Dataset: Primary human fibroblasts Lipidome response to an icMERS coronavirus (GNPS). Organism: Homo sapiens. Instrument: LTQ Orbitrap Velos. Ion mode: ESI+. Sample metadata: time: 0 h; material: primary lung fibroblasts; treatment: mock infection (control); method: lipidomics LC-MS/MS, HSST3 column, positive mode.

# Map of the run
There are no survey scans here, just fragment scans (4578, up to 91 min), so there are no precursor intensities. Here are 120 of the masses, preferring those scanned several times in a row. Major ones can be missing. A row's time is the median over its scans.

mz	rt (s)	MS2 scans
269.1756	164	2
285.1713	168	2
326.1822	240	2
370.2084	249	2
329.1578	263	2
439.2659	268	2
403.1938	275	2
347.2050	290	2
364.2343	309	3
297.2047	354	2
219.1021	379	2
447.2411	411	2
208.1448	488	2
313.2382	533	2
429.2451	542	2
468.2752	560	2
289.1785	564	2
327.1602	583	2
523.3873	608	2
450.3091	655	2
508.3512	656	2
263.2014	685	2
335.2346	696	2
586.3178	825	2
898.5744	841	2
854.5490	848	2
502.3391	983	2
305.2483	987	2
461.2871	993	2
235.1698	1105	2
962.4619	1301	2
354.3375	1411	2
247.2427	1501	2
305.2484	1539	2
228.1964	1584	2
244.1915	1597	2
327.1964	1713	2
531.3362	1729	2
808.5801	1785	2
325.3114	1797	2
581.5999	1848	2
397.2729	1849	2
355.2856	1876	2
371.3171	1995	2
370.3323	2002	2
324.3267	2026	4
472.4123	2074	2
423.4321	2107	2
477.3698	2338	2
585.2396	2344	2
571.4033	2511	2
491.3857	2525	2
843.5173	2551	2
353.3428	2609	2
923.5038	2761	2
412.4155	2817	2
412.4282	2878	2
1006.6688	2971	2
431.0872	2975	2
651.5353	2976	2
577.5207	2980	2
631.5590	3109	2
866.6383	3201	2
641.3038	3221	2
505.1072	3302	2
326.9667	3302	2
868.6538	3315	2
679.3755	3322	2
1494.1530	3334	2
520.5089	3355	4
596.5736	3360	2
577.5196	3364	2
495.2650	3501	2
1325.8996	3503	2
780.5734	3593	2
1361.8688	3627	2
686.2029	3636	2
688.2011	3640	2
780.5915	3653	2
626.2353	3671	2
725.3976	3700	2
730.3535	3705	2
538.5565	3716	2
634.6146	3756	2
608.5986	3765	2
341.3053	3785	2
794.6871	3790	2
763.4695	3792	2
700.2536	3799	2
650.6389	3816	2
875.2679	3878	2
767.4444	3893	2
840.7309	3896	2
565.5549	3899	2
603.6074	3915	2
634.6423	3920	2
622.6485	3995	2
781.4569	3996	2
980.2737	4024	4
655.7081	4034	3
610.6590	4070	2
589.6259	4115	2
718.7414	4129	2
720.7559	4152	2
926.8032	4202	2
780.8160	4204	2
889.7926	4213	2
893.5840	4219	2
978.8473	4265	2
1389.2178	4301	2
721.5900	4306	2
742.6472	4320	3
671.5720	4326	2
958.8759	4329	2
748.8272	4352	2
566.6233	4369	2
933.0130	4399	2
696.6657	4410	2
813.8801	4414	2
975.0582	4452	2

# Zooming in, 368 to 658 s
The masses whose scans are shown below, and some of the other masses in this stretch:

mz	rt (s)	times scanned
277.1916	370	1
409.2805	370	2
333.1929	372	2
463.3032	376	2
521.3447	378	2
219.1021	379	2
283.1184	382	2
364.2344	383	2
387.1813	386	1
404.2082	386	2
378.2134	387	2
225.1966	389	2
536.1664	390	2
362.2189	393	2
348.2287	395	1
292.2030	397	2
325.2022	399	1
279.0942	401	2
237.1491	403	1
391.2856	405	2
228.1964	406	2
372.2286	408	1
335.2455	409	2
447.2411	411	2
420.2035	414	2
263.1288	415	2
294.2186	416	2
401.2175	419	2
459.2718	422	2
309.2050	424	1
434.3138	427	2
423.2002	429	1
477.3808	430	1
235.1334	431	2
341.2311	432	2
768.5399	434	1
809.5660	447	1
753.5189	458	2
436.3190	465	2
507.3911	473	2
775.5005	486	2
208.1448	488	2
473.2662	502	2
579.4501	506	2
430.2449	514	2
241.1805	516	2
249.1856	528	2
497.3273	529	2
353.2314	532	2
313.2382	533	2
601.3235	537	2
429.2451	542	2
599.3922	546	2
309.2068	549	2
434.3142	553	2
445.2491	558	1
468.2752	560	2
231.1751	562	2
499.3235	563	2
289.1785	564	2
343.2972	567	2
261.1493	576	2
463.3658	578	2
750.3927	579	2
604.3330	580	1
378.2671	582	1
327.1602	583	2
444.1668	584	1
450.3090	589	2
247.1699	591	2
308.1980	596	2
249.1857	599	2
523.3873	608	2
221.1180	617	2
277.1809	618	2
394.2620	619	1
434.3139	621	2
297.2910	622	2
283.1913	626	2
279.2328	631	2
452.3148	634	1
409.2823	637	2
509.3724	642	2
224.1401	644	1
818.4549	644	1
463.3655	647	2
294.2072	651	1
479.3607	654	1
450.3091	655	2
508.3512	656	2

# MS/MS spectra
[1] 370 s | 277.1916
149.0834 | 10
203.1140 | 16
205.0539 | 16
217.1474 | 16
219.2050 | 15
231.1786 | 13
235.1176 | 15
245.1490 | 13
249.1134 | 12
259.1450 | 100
Best ion formula, uncertain: C16H25N2O2+. A better scan would help confirm this. Much of the strong signal is not assigned to this ion.

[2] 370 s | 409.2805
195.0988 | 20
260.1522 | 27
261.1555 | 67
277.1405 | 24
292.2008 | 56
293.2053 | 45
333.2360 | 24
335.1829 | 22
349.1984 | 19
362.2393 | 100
Unassigned.

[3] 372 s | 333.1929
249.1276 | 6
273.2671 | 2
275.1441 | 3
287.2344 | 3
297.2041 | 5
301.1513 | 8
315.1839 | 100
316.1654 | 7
Likely formula C17H24N4O3 ([M+H]+, ion C17H25N4O3+). A better scan would help confirm this.
Chance of each structure for C17H24N4O3 [M+H]+: 0.12 CN(C)c1cc2c(cc1NC(=O)C(C)(C)C)n(C)c(=O)c(=O)n2C; 0.06 CC(C)c1cnc2c(c1NC(=O)C(C)(C)C)c(=O)n(C)c(=O)n2C; 0.05 CCCc1cnc2c(c1NC(=O)C(C)(C)C)c(=O)n(C)c(=O)n2C; 0.77 none of these
Peak formulas, by exact mass: 315.1839: C17H23N4O2+ (loss of H2O); 316.1654: C17H22N3O3+ (loss of NH3)

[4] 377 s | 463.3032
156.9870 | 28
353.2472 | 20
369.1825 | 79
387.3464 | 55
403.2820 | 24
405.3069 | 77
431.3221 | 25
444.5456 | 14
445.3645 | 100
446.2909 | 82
Precursor loses C2H4O2 to 403.2820.

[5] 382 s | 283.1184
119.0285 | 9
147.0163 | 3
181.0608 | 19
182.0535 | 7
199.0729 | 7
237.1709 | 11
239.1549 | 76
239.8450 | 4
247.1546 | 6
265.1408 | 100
Best ion formula, uncertain: C14H19O6+. A better scan would help confirm this. Much of the strong signal is not assigned to this ion.

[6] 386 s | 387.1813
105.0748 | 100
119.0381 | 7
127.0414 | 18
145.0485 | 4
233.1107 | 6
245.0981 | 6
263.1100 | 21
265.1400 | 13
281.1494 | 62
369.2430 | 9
Best ion formula, uncertain: C22H27O6+. A better scan would help confirm this. Much of the strong signal is not assigned to this ion.

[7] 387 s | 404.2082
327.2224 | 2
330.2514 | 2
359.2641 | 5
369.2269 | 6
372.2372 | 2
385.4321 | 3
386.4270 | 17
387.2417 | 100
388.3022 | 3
The ion is C22H30NO6+. A better scan would help confirm this. Much of the strong signal is not assigned to this ion.

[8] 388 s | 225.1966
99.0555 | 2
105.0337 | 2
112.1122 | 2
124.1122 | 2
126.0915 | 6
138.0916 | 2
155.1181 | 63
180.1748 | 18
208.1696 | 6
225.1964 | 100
Likely formula C13H24N2O ([M+H]+, ion C13H25N2O+).
Peak formulas, by exact mass: 126.0915: C7H12NO+ (loss of C6H13N); 155.1181: C8H15N2O+ (loss of C5H10); 180.1748: C12H22N+ (loss of CH3NO); 208.1696: C13H22NO+ (loss of NH3); 225.1964: precursor

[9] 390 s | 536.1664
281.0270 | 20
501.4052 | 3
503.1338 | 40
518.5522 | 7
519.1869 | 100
Likely siloxane background ion. A better scan would help confirm this.

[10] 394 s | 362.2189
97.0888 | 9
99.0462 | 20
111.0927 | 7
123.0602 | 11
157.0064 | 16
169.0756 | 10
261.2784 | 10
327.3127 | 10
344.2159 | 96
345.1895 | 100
Best ion formula, uncertain: C18H28N5O3+.

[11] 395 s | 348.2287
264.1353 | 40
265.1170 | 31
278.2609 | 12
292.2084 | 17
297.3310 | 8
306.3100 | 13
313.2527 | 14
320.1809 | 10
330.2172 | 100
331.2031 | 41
Best ion formula, uncertain: C19H30N3O3+.
Peak formulas, by exact mass: 264.1353: C13H18N3O3+ (loss of C6H12); 330.2172: C19H28N3O2+ (loss of H2O); 331.2031: C19H27N2O3+ (loss of NH3)

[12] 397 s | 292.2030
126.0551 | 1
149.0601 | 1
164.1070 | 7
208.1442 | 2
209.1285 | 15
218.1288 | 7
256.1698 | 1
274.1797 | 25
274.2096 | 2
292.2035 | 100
Best ion formula, uncertain: C16H26N3O2+. Possibly formed in the source.
Peak formulas, by exact mass: 126.0551: C6H8NO2+; 149.0601: C9H9O2+; 164.1070: C10H14NO+; 208.1442: C11H18N3O+ (loss of C5H8O); 209.1285: C11H17N2O2+ (loss of C5H9N); 218.1288: C12H16N3O+ (loss of C4H10O); 292.2035: precursor

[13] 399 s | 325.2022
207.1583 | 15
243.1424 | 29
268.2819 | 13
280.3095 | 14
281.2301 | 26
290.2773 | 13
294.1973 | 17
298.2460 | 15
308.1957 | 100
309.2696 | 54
Best ion formula, uncertain: C18H29O5+. A better scan would help confirm this. Much of the strong signal is not assigned to this ion.

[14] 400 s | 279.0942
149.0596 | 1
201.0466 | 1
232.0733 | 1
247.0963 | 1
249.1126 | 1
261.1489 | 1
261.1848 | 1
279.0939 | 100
Best ion formula, uncertain: C18H16OP+. A better scan would help confirm this.

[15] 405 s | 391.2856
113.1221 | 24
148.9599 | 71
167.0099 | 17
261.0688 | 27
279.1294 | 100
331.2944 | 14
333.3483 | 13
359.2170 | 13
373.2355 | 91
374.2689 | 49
Best ion formula, uncertain: C24H39O4+. A better scan would help confirm this. Much of the strong signal is not assigned to this ion.

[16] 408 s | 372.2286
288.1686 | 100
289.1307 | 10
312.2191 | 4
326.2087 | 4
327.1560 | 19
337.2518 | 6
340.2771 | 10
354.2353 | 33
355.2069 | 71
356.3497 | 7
Best ion formula, uncertain: C21H30N3O3+.

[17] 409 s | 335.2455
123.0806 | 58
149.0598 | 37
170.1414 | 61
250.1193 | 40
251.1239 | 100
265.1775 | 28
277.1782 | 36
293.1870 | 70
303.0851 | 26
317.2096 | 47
Not annotated.

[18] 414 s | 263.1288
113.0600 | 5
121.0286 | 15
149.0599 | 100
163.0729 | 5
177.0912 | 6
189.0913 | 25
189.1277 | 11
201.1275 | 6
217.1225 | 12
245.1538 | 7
The ion is C15H19O4+.
Peak formulas, by exact mass: 113.0600: C6H9O2+; 121.0286: C7H5O2+; 149.0599: C9H9O2+; 177.0912: C11H13O2+ (loss of C4H6O2); 189.0913: C12H13O2+ (loss of C3H6O2); 189.1277: C13H17O+ (loss of C2H2O3); 201.1275: C14H17O+ (loss of CH2O3); 217.1225: C14H17O2+ (loss of CH2O2)

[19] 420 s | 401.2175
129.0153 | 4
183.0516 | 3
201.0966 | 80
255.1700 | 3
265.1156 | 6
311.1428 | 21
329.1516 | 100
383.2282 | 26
The ion is C20H33O8+. A better scan would help confirm this. Much of the strong signal is not assigned to this ion.

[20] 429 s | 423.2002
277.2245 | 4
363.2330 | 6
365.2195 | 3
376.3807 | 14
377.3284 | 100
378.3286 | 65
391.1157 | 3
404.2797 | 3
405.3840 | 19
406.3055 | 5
The ion is C20H32NaO8+. Another ion of the same compound would help confirm this. Much of the strong signal is not assigned to this ion.

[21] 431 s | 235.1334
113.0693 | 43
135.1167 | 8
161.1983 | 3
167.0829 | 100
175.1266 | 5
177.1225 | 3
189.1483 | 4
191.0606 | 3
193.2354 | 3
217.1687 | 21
The ion is C14H19O3+. A better scan would help confirm this. Much of the strong signal is not assigned to this ion.

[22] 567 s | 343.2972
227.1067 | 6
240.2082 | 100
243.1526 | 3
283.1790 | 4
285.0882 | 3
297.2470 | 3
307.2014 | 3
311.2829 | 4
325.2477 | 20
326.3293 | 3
Best ion formula, uncertain: C19H39N2O3+. A better scan would help confirm this.

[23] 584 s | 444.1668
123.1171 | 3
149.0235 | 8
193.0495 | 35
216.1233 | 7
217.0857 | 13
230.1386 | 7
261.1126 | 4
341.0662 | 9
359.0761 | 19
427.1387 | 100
Likely formula C23H22O8 ([M+NH4]+, ion C23H26NO8+). A better scan would help confirm this.
Chance of each structure for C23H22O8 [M+NH4]+: 0.08 O=C1OCCCCCOC(=O)c2ccc(cc2)C(=O)OCCOC(=O)c2ccc1cc2 (in silico); 0.06 CC1(C)COC(=O)c2ccc(cc2)C(=O)OCCOC(=O)c2ccc(cc2)C(=O)OC1 (in silico); 0.86 none of these
Peak formulas, by exact mass: 149.0235: C8H5O3+; 193.0495: C10H9O4+; 216.1233: C10H18NO4+; 217.0857: C13H13O3+; 230.1386: C11H20NO4+; 341.0662: C18H13O7+; 359.0761: C18H15O8+ (loss of C5H11N); 427.1387: C23H23O8+ (loss of NH3)

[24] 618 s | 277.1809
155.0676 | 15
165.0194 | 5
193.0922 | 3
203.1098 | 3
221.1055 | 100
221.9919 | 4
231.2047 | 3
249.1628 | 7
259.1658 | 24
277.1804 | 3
The ion is C17H25O3+. A better scan would help confirm this. Much of the strong signal is not assigned to this ion.

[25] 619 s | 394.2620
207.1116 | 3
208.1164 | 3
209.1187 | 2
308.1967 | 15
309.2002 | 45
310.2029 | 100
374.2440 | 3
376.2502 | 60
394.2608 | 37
Precursor loses H2O to 376.2502. Ranked ion formulas (unconfirmed): C21H37N3O2P+, score 0.09.

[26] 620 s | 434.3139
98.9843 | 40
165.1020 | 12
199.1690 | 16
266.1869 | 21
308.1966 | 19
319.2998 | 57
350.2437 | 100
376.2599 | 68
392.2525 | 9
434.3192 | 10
Unassigned.

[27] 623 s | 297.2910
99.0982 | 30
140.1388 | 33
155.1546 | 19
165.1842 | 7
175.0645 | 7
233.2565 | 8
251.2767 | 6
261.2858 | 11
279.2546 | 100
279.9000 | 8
Best ion formula, uncertain: C18H37N2O+.
Peak formulas, by exact mass: 155.1546: C9H19N2+

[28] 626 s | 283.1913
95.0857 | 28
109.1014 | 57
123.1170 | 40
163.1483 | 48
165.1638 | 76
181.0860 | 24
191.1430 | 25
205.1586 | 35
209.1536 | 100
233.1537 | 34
Likely formula C16H26O4 ([M+H]+, ion C16H27O4+).
Peak formulas, by exact mass: 95.0857: C7H11+; 109.1014: C8H13+; 123.1170: C9H15+; 163.1483: C12H19+; 165.1638: C12H21+; 181.0860: C10H13O3+; 191.1430: C13H19O+ (loss of C3H8O3); 205.1586: C14H21O+ (loss of C2H6O3); 209.1536: C13H21O2+ (loss of C3H6O2); 233.1537: C15H21O2+

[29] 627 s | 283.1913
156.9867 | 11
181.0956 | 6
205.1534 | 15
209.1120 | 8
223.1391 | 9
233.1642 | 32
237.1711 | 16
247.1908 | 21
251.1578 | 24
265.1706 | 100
Best ion formula, uncertain: C16H27O4+. A better scan would help confirm this. Much of the strong signal is not assigned to this ion.

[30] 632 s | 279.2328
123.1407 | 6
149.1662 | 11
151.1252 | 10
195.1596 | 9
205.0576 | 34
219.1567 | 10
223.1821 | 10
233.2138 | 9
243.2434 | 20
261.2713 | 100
The ion is C18H31O2+. A better scan would help confirm this. Much of the strong signal is not assigned to this ion.

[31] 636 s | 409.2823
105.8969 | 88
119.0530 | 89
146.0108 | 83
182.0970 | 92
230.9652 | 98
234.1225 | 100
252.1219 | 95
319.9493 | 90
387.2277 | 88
Best ion formula, uncertain: C21H37N4O4+. Another ion of the same compound would help confirm this.

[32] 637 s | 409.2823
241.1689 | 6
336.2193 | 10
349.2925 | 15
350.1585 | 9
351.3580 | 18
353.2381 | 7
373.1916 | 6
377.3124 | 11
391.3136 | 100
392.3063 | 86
Best ion formula, uncertain: C21H37N4O4+. Another ion of the same compound would help confirm this. Much of the strong signal is not assigned to this ion.

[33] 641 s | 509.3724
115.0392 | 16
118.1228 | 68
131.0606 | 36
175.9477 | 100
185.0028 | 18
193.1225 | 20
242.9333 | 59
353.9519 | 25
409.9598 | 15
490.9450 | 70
By mass alone: 118.1228 C6H16NO+, 115.0392 C5H7O3+.

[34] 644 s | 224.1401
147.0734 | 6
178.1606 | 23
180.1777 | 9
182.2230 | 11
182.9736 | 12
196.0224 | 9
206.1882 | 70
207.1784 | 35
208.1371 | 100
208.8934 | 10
Best ion formula, uncertain: C11H18N3O2+. A better scan would help confirm this. Much of the strong signal is not assigned to this ion.

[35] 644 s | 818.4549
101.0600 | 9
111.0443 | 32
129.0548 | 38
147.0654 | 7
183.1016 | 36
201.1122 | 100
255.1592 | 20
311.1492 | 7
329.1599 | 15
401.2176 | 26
Tentatively O=C1CCCCC(=O)OCCCCOC(=O)CCCCC(=O)OCCCCOC(=O)CCCCC(=O)OCCCCOC(=O)CCCCC(=O)OCCCCO1 (C40H64O16, [M+NH4]+).
Chance of each structure for C40H64O16 [M+NH4]+: 0.61 O=C1CCCCC(=O)OCCCCOC(=O)CCCCC(=O)OCCCCOC(=O)CCCCC(=O)OCCCCOC(=O)CCCCC(=O)OCCCCO1; 0.39 none of these
Peak formulas, by exact mass: 101.0600: C5H9O2+; 111.0443: C6H7O2+; 129.0548: C6H9O3+; 147.0654: C6H11O4+; 183.1016: C10H15O3+; 201.1122: C10H17O4+; 255.1592: C14H23O4+; 311.1492: C16H23O6+; 329.1599: C16H25O7+; 401.2176: C20H33O8+

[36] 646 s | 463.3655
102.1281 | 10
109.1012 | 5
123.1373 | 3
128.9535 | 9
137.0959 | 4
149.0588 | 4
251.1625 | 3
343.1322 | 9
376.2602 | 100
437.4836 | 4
By mass alone: 109.1012 C8H13+, 102.1281 C6H16N+. Ranked ion formulas (unconfirmed): C26H47N4O3+, score 0.15.

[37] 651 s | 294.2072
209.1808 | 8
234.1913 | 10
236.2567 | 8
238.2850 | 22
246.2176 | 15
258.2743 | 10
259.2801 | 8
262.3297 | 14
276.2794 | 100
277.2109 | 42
Best ion formula, uncertain: C17H28NO3+. A better scan would help confirm this. Much of the strong signal is not assigned to this ion.

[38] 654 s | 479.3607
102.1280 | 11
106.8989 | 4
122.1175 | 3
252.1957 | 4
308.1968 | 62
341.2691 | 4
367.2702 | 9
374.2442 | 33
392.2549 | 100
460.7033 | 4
By mass alone: 102.1280 C6H16N+. Ranked ion formulas (unconfirmed): C26H47N4O4+, score 0.11.

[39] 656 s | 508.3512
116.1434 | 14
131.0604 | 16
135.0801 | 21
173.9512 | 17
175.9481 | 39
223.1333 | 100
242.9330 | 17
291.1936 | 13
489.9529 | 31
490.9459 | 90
By mass alone: 131.0604 C8H7N2+, 116.1434 C7H18N+.

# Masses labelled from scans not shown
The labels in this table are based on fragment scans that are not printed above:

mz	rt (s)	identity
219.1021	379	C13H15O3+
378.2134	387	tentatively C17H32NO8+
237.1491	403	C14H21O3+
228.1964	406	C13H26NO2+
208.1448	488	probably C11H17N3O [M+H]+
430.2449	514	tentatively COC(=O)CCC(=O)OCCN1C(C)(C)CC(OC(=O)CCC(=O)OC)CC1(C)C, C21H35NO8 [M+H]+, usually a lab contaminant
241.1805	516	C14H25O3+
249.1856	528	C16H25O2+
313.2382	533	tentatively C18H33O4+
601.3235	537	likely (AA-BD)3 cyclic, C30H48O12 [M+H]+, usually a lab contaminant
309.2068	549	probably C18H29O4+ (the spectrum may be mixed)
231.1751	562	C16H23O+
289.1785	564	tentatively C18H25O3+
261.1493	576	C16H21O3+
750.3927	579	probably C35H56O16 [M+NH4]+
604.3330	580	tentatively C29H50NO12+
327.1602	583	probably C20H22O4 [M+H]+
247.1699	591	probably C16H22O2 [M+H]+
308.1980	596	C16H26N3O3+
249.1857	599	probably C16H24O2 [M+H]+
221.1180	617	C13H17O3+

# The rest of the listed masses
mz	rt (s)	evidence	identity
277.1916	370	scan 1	tentatively C16H25N2O2+ (the spectrum may be mixed)
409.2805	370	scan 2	unassigned
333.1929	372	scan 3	probably C17H24N4O3 [M+H]+
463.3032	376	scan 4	unassigned
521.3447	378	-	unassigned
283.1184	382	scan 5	tentatively C14H19O6+ (the spectrum may be mixed)
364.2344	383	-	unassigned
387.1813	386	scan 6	tentatively C22H27O6+ (the spectrum may be mixed)
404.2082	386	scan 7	probably C22H30NO6+ (the spectrum may be mixed)
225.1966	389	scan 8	probably C13H24N2O [M+H]+
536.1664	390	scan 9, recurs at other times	probably a siloxane background ion (perhaps background, or a peak's tail)
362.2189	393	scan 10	tentatively C18H28N5O3+
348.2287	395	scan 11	tentatively C19H30N3O3+
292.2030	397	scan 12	tentatively C16H26N3O2+
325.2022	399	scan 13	tentatively C18H29O5+ (the spectrum may be mixed)
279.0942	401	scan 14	tentatively C18H16OP+
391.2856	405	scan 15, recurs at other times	tentatively C24H39O4+ (the spectrum may be mixed) (perhaps background, or a peak's tail)
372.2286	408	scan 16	tentatively C21H30N3O3+
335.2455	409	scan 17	unassigned
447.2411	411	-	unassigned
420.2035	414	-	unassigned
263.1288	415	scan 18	C15H19O4+
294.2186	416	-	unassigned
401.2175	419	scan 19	probably C20H33O8+ (the spectrum may be mixed)
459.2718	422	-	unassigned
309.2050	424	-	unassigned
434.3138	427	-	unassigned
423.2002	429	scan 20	probably C20H32NaO8+ (the spectrum may be mixed)
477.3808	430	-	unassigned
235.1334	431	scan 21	probably C14H19O3+ (the spectrum may be mixed)
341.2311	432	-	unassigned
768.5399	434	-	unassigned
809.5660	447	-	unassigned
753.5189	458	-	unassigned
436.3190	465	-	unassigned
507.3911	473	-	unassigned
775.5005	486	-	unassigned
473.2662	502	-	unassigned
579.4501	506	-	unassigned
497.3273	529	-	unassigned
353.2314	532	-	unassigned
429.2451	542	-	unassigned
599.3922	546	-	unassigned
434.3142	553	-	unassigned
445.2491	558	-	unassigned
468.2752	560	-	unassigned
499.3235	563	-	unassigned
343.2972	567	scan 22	tentatively C19H39N2O3+
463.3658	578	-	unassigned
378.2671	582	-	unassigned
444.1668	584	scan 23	probably C23H22O8 [M+NH4]+
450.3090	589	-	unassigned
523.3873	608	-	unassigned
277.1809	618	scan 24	probably C17H25O3+ (the spectrum may be mixed)
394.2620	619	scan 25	unassigned
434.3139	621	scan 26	unassigned
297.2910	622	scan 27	tentatively C18H37N2O+
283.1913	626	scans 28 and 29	probably C16H26O4 [M+H]+
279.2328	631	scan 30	probably C18H31O2+ (the spectrum may be mixed)
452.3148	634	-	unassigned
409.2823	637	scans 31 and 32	tentatively C21H37N4O4+
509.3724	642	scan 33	unassigned
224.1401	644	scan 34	tentatively C11H18N3O2+ (the spectrum may be mixed)
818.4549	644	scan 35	tentatively O=C1CCCCC(=O)OCCCCOC(=O)CCCCC(=O)OCCCCOC(=O)CCCCC(=O)OCCCCOC(=O)CCCCC(=O)OCCCCO1, C40H64O16 [M+NH4]+, usually a lab contaminant
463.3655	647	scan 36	unassigned
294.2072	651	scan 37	tentatively C17H28NO3+ (the spectrum may be mixed)
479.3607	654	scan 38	unassigned
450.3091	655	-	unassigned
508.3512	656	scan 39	unassigned